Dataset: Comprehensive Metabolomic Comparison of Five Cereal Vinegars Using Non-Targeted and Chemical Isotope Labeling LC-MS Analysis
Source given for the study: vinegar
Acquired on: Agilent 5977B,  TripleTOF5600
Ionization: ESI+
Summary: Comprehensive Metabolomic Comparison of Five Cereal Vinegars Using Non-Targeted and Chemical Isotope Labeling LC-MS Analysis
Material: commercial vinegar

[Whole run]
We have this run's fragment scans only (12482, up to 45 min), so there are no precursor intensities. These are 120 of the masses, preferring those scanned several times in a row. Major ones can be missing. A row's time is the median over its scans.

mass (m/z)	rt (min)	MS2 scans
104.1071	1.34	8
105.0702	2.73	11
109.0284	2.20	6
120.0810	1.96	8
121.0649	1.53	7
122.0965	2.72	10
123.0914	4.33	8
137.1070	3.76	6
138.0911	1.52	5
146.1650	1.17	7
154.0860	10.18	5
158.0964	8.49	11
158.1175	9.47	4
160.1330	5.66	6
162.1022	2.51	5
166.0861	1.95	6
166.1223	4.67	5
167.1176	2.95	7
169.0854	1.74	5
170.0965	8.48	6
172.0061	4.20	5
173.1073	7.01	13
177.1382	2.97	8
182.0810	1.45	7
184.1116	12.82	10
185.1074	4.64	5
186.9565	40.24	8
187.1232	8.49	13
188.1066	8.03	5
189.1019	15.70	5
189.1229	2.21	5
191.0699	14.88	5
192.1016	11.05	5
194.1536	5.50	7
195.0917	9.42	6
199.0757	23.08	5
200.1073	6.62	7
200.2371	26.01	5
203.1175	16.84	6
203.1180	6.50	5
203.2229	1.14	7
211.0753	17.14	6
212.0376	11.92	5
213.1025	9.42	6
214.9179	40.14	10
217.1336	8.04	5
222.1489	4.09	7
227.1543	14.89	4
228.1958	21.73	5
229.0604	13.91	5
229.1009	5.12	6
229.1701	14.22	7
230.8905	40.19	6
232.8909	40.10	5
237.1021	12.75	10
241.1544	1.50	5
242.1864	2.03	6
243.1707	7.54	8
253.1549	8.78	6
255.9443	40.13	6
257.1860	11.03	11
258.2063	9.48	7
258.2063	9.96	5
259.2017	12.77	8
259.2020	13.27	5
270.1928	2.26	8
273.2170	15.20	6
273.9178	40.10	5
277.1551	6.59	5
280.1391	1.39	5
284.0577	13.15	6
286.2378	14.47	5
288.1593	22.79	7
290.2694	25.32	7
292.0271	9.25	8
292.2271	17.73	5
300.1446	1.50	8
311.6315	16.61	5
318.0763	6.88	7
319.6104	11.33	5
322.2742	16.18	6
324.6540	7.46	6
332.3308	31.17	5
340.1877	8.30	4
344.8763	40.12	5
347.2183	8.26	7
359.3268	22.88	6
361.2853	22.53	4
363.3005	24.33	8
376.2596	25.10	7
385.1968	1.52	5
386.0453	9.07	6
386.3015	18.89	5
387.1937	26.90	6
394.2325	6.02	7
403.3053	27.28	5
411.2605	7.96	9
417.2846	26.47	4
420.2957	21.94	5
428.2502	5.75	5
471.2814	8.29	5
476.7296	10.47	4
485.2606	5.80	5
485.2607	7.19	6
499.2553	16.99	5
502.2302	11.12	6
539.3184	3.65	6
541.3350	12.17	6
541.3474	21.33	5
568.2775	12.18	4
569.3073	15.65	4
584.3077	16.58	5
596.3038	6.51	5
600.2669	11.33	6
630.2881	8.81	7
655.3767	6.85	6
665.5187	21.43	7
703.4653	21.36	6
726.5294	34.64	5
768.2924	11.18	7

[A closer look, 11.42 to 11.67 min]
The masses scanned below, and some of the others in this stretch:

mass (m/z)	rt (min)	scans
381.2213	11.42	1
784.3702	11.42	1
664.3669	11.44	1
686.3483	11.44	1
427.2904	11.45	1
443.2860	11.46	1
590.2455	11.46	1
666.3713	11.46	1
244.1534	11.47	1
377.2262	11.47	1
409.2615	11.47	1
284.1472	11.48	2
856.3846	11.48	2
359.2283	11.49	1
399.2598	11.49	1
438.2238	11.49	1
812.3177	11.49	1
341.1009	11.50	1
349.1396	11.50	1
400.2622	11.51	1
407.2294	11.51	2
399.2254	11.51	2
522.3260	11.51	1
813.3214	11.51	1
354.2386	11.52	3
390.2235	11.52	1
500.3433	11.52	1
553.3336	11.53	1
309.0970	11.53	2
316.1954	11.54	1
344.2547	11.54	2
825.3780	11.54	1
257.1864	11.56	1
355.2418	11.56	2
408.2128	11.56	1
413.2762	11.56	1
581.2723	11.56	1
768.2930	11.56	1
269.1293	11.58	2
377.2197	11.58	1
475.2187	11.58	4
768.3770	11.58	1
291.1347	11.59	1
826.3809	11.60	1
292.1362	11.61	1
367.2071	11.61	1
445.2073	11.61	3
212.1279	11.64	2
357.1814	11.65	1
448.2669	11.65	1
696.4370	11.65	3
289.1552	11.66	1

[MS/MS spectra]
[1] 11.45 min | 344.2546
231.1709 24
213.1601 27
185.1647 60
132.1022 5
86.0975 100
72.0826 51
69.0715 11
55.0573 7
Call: The ion is C17H34N3O4+. Estimated probability 1.00.
Peak formulas, by exact mass:
m/z 86.0975 C5H12N+
m/z 132.1022 C6H14NO2+
m/z 185.1647 C10H21N2O+
m/z 213.1601 C11H21N2O2+
m/z 231.1709 C11H23N2O3+

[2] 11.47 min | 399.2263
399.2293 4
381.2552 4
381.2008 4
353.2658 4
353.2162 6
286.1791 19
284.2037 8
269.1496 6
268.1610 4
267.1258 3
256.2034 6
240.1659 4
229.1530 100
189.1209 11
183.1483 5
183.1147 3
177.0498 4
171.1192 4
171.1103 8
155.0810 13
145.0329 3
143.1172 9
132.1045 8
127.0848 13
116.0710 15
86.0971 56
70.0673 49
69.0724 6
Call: Low-mass fragments fit 116.0710 C5H10NO2+, 86.0971 C5H12N+. No formula scored well. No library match.

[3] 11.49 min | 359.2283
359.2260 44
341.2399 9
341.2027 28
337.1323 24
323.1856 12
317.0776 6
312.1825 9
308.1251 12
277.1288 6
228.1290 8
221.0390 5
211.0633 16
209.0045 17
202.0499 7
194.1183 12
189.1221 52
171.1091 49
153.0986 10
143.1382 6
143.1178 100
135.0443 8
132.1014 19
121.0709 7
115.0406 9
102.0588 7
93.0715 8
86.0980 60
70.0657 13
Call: Best ion formula, uncertain: C16H31N4O5+.

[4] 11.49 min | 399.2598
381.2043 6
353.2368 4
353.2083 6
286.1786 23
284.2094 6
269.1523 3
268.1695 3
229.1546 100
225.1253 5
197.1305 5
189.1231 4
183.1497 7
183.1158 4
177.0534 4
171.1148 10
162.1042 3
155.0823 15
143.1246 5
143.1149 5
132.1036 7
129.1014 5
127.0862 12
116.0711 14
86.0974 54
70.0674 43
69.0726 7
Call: Ion C19H35N4O5+, likely [M+H]+ of C19H34N4O5; structure open. Estimated probability 0.96.
Chance of each structure for C19H34N4O5 [M+H]+:
CC(C)CC(N)C(=O)NCC(=O)N1CCCC1C(=O)NC(CC(C)C)C(=O)O (in silico) (4%)
CCC(C)C(NC(=O)C1CCCN1C(=O)CNC(=O)C(N)CC(C)C)C(=O)O (in silico) (3%)
CCC(C)C(N)C(=O)NCC(=O)N1CCCC1C(=O)NC(CC(C)C)C(=O)O (in silico) (3%)
not listed (90%)
Peak formulas, by exact mass:
m/z 86.0974 C5H12N+
m/z 116.0711 C5H10NO2+
m/z 127.0862 C6H11N2O+
m/z 155.0823 C7H11N2O2+
m/z 183.1497 C10H19N2O+
m/z 189.1231 C8H17N2O3+
m/z 225.1253 C11H17N2O3+
m/z 229.1546 C11H21N2O3+
m/z 353.2083 C18H29N2O5+

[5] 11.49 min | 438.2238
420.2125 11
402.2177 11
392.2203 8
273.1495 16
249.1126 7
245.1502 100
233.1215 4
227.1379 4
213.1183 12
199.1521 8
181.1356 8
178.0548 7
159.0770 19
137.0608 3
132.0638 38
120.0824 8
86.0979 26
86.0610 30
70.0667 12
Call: Ion C21H32N3O7+, likely [M+H]+ of C21H31N3O7; structure open. Estimated probability 0.97. Class: Carboxylic acids and derivatives.
Peak formulas, by exact mass:
m/z 86.0610 C4H8NO+
m/z 159.0770 C6H11N2O3+
m/z 245.1502 C11H21N2O4+
m/z 249.1126 C14H17O4+
m/z 273.1495 C17H21O3+
m/z 392.2203 C20H30N3O5+
m/z 420.2125 C21H30N3O6+

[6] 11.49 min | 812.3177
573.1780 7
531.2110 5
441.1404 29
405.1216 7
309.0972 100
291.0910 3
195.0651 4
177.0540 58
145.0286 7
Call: Best ion formula, uncertain: C34H54NO21+. Estimated probability 0.57.
Peak formulas, by exact mass:
m/z 145.0286 C9H5O2+
m/z 177.0540 C10H9O3+
m/z 309.0972 C15H17O7+
m/z 441.1404 C20H25O11+
m/z 531.2110 C24H35O13+

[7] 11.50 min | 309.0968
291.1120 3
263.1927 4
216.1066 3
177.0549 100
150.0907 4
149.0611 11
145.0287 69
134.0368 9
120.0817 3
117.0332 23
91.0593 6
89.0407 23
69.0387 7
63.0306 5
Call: Ion C15H17O7+, likely [M+H]+ of C15H16O7; structure open. Estimated probability 0.86. Class: Cinnamic acids and derivatives.
Peak formulas, by exact mass:
m/z 117.0332 C8H5O+
m/z 145.0287 C9H5O2+
m/z 149.0611 C9H9O2+
m/z 177.0549 C10H9O3+

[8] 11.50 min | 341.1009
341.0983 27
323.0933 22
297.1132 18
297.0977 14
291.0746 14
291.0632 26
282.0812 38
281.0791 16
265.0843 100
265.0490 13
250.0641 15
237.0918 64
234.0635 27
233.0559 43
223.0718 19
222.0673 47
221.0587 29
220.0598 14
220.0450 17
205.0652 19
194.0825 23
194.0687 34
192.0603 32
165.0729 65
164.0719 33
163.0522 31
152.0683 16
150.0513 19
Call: Losses from the precursor: H2O to 323.0933, CO2 to 297.1132, C2H4O2 to 281.0791. No formula scored well. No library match.

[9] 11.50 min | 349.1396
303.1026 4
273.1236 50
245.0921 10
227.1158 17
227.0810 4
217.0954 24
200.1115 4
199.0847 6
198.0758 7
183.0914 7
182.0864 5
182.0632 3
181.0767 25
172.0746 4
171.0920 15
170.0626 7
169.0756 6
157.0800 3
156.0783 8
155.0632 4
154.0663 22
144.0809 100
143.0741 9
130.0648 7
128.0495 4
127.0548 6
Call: Candidate ion formulas, none certain: C17H21N2O6+ 0.62. If right, neutral C17H20N2O6, [M+H]+. Assuming C17H21N2O6+: fragments: 273.1236 C15H17N2O3+, 245.0921 C13H13N2O3+, 198.0758 C9H12NO4+, 183.0914 C12H11N2+, 181.0767 C12H9N2+, 171.0920 C11H11N2+, 169.0756 C11H9N2+, 154.0663 C11H8N+, 144.0809 C10H10N+, 130.0648 C9H8N+, 127.0548 C10H7+. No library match.

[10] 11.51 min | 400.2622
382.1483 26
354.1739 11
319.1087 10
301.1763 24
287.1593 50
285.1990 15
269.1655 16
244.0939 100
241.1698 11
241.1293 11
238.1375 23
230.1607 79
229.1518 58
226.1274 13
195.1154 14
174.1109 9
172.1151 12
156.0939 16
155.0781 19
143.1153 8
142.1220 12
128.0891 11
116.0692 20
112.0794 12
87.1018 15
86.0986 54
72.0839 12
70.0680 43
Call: Best ion formula, uncertain: C19H35N4O5+. The selected precursor is its M+1 isotope peak.

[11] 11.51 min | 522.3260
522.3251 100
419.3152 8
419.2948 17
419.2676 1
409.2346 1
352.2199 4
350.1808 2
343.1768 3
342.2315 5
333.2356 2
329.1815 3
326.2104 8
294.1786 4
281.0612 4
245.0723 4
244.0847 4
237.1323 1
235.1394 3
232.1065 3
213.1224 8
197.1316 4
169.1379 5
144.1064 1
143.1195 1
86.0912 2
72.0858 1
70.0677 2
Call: Ion C24H45N5NaO6+, likely [M+Na]+ of C24H45N5O6; structure open. Another ion of the same compound would help confirm this. Estimated probability 0.93.
Peak formulas, by exact mass:
m/z 213.1224 C8H18N2NaO3+
m/z 232.1065 C10H15N3NaO2+
m/z 235.1394 C8H19N4O4+
m/z 245.0723 C16H9N2O+
m/z 333.2356 C23H29N2+
m/z 342.2315 C21H30N2O2+•
m/z 350.1808 C14H25N5NaO4+
m/z 419.2676 C22H35N4O4+
m/z 419.3152 C21H43N2O6+
m/z 522.3251 C24H45N5NaO6+ (precursor)

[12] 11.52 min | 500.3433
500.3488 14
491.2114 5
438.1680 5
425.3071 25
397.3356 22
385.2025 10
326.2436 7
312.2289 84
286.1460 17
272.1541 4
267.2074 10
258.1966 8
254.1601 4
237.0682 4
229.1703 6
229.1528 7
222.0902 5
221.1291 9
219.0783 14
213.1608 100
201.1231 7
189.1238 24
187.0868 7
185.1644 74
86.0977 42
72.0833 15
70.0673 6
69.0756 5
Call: Elutes with scan 11, and the two masses fit one molecule, C24H45N5O6, as [M+Na]+ there and [M+H]+ here. That would make the ion C24H46N5O6+.
Chance of each structure for C24H45N5O6 [M+H]+:
CC(C)CC(N)C(=O)NC(C(=O)NC(C(=O)NC(CC(C)C)C(=O)NCC(=O)O)C(C)C)C(C)C (in silico) (6%)
CCC(C)C(NC(=O)C(N)C(C)C)C(=O)NC(C(=O)NC(C(=O)NCC(=O)O)C(C)CC)C(C)C (4%)
not listed (90%)
Peak formulas, by exact mass:
m/z 86.0977 C5H12N+
m/z 185.1644 C10H21N2O+
m/z 187.0868 C11H11N2O+
m/z 189.1238 C8H17N2O3+
m/z 201.1231 C9H17N2O3+
m/z 213.1608 C11H21N2O2+
m/z 219.0783 C11H11N2O3+
m/z 221.1291 C12H17N2O2+
m/z 229.1703 C15H21N2+
m/z 258.1966 C16H24N3+
m/z 267.2074 C15H27N2O2+
m/z 312.2289 C16H30N3O3+
m/z 326.2436 C17H32N3O3+
m/z 500.3488 C24H46N5O6+ (precursor)

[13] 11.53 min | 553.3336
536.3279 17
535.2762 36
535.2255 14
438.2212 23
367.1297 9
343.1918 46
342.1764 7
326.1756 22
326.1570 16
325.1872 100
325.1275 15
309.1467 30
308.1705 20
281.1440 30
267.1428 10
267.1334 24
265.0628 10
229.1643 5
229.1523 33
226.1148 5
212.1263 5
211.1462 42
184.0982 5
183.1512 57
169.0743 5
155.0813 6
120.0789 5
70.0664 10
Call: Best ion formula, uncertain: C26H45N6O7+. Estimated probability 0.57.
Chance of each structure for C26H44N6O7 [M+H]+:
CCC(C)C(NC(=O)C(N)CC(N)=O)C(=O)N1CCCC1C(=O)N1CCCC1C(=O)NC(CC(C)C)C(=O)O (5%)
CCC(C)C(NC(=O)C(C)NC(=O)CNC(=O)C1CCCN1C(=O)C1CCCN1C(=O)C(N)C(C)C)C(=O)O (5%)
CCC(C)C(NC(=O)C1CCCN1)C(=O)NC(CC(N)=O)C(=O)N1CCCC1C(=O)NC(CC(C)C)C(=O)O (in silico) (5%)
CCC(C)C(NC(=O)C1CCCN1)C(=O)N1CCCC1C(=O)NC(CCC(N)=O)C(=O)NC(C(=O)O)C(C)C (in silico) (3%)
not listed (82%)
Peak formulas, by exact mass:
m/z 70.0664 C4H8N+
m/z 155.0813 C7H11N2O2+
m/z 184.0982 C9H14NO3+
m/z 211.1462 C11H19N2O2+
m/z 226.1148 C5H16N5O5+
m/z 265.0628 C15H9N2O3+
m/z 309.1467 C15H21N2O5+
m/z 325.1872 C15H25N4O4+
m/z 326.1756 C17H26O6+•
m/z 342.1764 C14H24N5O5+
m/z 343.1918 C21H27O4+
m/z 438.2212 C19H30N6O6+•

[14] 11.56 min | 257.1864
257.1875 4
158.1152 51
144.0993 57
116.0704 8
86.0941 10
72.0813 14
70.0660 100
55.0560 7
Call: Ion C13H25N2O3+, likely [M+H]+ of C13H24N2O3; structure open. Estimated probability 0.91. Class: Carboxylic acids and derivatives. A better scan would help confirm this.
Chance of each structure for C13H24N2O3 [M+H]+:
CCOC(=O)C1CCCN1C(=O)C(N)C(C)CC (41%)
not listed (59%)
Peak formulas, by exact mass:
m/z 70.0660 C4H8N+
m/z 72.0813 C4H10N+
m/z 116.0704 C5H10NO2+
m/z 257.1875 C13H25N2O3+ (precursor)

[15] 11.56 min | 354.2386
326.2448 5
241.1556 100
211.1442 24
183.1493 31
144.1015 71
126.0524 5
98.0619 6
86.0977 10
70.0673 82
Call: Ion C18H32N3O4+, likely [M+H]+ of C18H31N3O4; structure open. Estimated probability 1.00.
Peak formulas, by exact mass:
m/z 86.0977 C5H12N+
m/z 144.1015 C7H14NO2+
m/z 183.1493 C10H19N2O+
m/z 211.1442 C11H19N2O2+
m/z 241.1556 C12H21N2O3+
m/z 326.2448 C17H32N3O3+

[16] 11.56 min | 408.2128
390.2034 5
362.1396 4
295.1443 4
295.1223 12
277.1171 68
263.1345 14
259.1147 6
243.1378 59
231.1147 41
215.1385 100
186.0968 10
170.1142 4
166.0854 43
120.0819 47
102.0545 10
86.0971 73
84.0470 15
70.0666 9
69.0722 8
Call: [M+H]+ of C20H29N3O6; a weak lead is Ile-Glu-Phe, CCC(C)C(N)C(=O)NC(CCC(=O)O)C(=O)NC(Cc1ccccc1)C(=O)O or something close to it. Estimated probability 0.52.
Chance of each structure for C20H29N3O6 [M+H]+:
Ile-Glu-Phe, CCC(C)C(N)C(=O)NC(CCC(=O)O)C(=O)NC(Cc1ccccc1)C(=O)O (34%)
Leu-Glu-Phe, CC(C)CC(N)C(=O)NC(CCC(=O)O)C(=O)NC(Cc1ccccc1)C(=O)O (9%)
Glu-Ile-Phe, CCC(C)C(NC(=O)C(N)CCC(=O)O)C(=O)NC(Cc1ccccc1)C(=O)O (4%)
not listed (53%)
Peak formulas, by exact mass:
m/z 86.0971 C5H12N+
m/z 102.0545 C4H8NO2+
m/z 120.0819 C8H10N+
m/z 215.1385 C10H19N2O3+
m/z 231.1147 C13H15N2O2+
m/z 243.1378 C16H19O2+
m/z 277.1171 C14H17N2O4+
m/z 295.1223 C18H17NO3+•
m/z 390.2034 C20H28N3O5+

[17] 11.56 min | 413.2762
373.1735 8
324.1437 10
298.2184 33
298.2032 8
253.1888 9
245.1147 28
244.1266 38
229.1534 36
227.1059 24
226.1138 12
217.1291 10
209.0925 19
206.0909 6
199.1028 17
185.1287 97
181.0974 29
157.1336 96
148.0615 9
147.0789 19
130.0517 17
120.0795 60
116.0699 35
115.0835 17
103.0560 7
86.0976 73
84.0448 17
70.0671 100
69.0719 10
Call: Ion C20H37N4O5+, likely [M+H]+ of C20H36N4O5; structure open. Estimated probability 0.74.
Peak formulas, by exact mass:
m/z 84.0448 C4H6NO+
m/z 86.0976 C5H12N+
m/z 147.0789 C8H9N3+•
m/z 148.0615 C5H10NO4+
m/z 157.1336 C8H17N2O+
m/z 181.0974 C9H13N2O2+
m/z 185.1287 C9H17N2O2+
m/z 209.0925 C10H13N2O3+
m/z 217.1291 C8H17N4O3+
m/z 245.1147 C10H17N2O5+
m/z 253.1888 C9H25N4O4+
m/z 298.2032 C16H28NO4+

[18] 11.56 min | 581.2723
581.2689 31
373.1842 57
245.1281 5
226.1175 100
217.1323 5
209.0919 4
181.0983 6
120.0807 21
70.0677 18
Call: Ion C29H37N6O7+, likely [M+H]+ of C29H36N6O7; structure open. Estimated probability 0.98.
Peak formulas, by exact mass:
m/z 120.0807 C8H10N+
m/z 181.0983 C9H13N2O2+
m/z 209.0919 C10H13N2O3+
m/z 245.1281 C14H17N2O2+
m/z 373.1842 C14H25N6O6+
m/z 581.2689 C29H37N6O7+ (precursor)

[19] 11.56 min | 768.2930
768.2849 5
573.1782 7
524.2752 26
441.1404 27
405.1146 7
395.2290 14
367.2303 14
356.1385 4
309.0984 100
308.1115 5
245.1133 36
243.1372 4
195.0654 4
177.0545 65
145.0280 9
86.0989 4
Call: The ion is C32H50NO20+. Estimated probability 0.98. Class: Cinnamic acids and derivatives.
Peak formulas, by exact mass:
m/z 145.0280 C9H5O2+
m/z 177.0545 C10H9O3+
m/z 195.0654 C10H11O4+
m/z 309.0984 C15H17O7+
m/z 395.2290 C18H35O9+
m/z 405.1146 C27H17O4+
m/z 441.1404 C20H25O11+
m/z 524.2752 C23H42NO12+

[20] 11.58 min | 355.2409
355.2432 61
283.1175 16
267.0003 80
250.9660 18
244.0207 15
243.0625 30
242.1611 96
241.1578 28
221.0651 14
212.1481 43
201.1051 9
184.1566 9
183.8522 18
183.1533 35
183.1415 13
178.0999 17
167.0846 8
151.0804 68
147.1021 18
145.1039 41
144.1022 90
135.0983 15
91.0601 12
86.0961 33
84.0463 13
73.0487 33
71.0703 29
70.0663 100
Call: The ion is C18H32N3O4+. The selected precursor is its M+1 isotope peak.

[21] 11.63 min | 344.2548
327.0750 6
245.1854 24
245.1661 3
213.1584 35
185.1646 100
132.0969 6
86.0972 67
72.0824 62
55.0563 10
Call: Ion C17H34N3O4+, likely [M+H]+ of C17H33N3O4; structure open. Another ion of the same compound would help confirm this. Estimated probability 0.80.
Peak formulas, by exact mass:
m/z 86.0972 C5H12N+
m/z 185.1646 C10H21N2O+
m/z 245.1854 C12H25N2O3+

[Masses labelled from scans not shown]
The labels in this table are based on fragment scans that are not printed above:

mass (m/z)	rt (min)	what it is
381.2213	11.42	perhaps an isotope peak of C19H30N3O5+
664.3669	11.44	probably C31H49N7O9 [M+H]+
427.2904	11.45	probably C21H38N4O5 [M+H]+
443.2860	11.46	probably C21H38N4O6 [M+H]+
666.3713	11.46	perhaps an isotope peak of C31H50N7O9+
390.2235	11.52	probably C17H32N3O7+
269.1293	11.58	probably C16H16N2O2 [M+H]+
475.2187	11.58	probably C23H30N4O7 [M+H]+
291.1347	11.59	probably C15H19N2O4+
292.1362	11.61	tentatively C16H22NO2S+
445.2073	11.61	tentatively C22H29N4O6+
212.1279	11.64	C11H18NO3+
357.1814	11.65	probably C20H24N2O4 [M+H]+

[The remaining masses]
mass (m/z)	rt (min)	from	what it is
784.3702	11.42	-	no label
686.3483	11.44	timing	probably [M+Na]+ of the molecule that gives 664.3669 (C31H49N7O9)
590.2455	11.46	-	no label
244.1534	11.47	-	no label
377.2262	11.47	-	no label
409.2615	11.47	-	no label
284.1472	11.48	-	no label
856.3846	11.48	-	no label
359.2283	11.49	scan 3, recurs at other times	tentatively C16H31N4O5+ (perhaps background, or a peak's tail)
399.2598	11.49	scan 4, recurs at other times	probably C19H34N4O5 [M+H]+ (perhaps background, or a peak's tail)
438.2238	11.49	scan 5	probably C21H31N3O7 [M+H]+
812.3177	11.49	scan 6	tentatively C34H54NO21+
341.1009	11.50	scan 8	no label
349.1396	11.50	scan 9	no label
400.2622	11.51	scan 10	perhaps an isotope peak of C19H35N4O5+
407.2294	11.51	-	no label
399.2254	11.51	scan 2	no label
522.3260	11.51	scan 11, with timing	probably [M+Na]+ of the molecule that gives 500.3433 (C24H45N5O6)
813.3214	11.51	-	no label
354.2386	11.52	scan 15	probably C18H31N3O4 [M+H]+
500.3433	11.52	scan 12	probably C24H45N5O6 [M+H]+
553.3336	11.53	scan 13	tentatively C26H45N6O7+
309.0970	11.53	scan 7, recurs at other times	probably C15H16O7 [M+H]+ (perhaps background, or a peak's tail)
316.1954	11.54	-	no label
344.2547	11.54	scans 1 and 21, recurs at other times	probably C17H33N3O4 [M+H]+ (perhaps background, or a peak's tail)
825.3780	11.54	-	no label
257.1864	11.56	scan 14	probably C13H24N2O3 [M+H]+
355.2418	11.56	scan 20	perhaps an isotope peak of C18H32N3O4+
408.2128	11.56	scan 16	tentatively Ile-Glu-Phe or an isomer, C20H29N3O6 [M+H]+
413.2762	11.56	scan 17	probably C20H36N4O5 [M+H]+
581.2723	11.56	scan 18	probably C29H36N6O7 [M+H]+
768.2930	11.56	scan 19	C32H50NO20+
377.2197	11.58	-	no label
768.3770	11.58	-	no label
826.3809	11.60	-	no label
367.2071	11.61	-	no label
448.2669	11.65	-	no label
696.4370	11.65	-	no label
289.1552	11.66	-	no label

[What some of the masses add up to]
- At 11.44 min, 2 masses probably come from one molecule, C31H49N7O9: 664.3669 [M+H]+ and 686.3483 [M+Na]+.
- At 11.52 min, 2 masses probably come from one molecule, C24H45N5O6: 500.3433 [M+H]+ and 522.3260 [M+Na]+.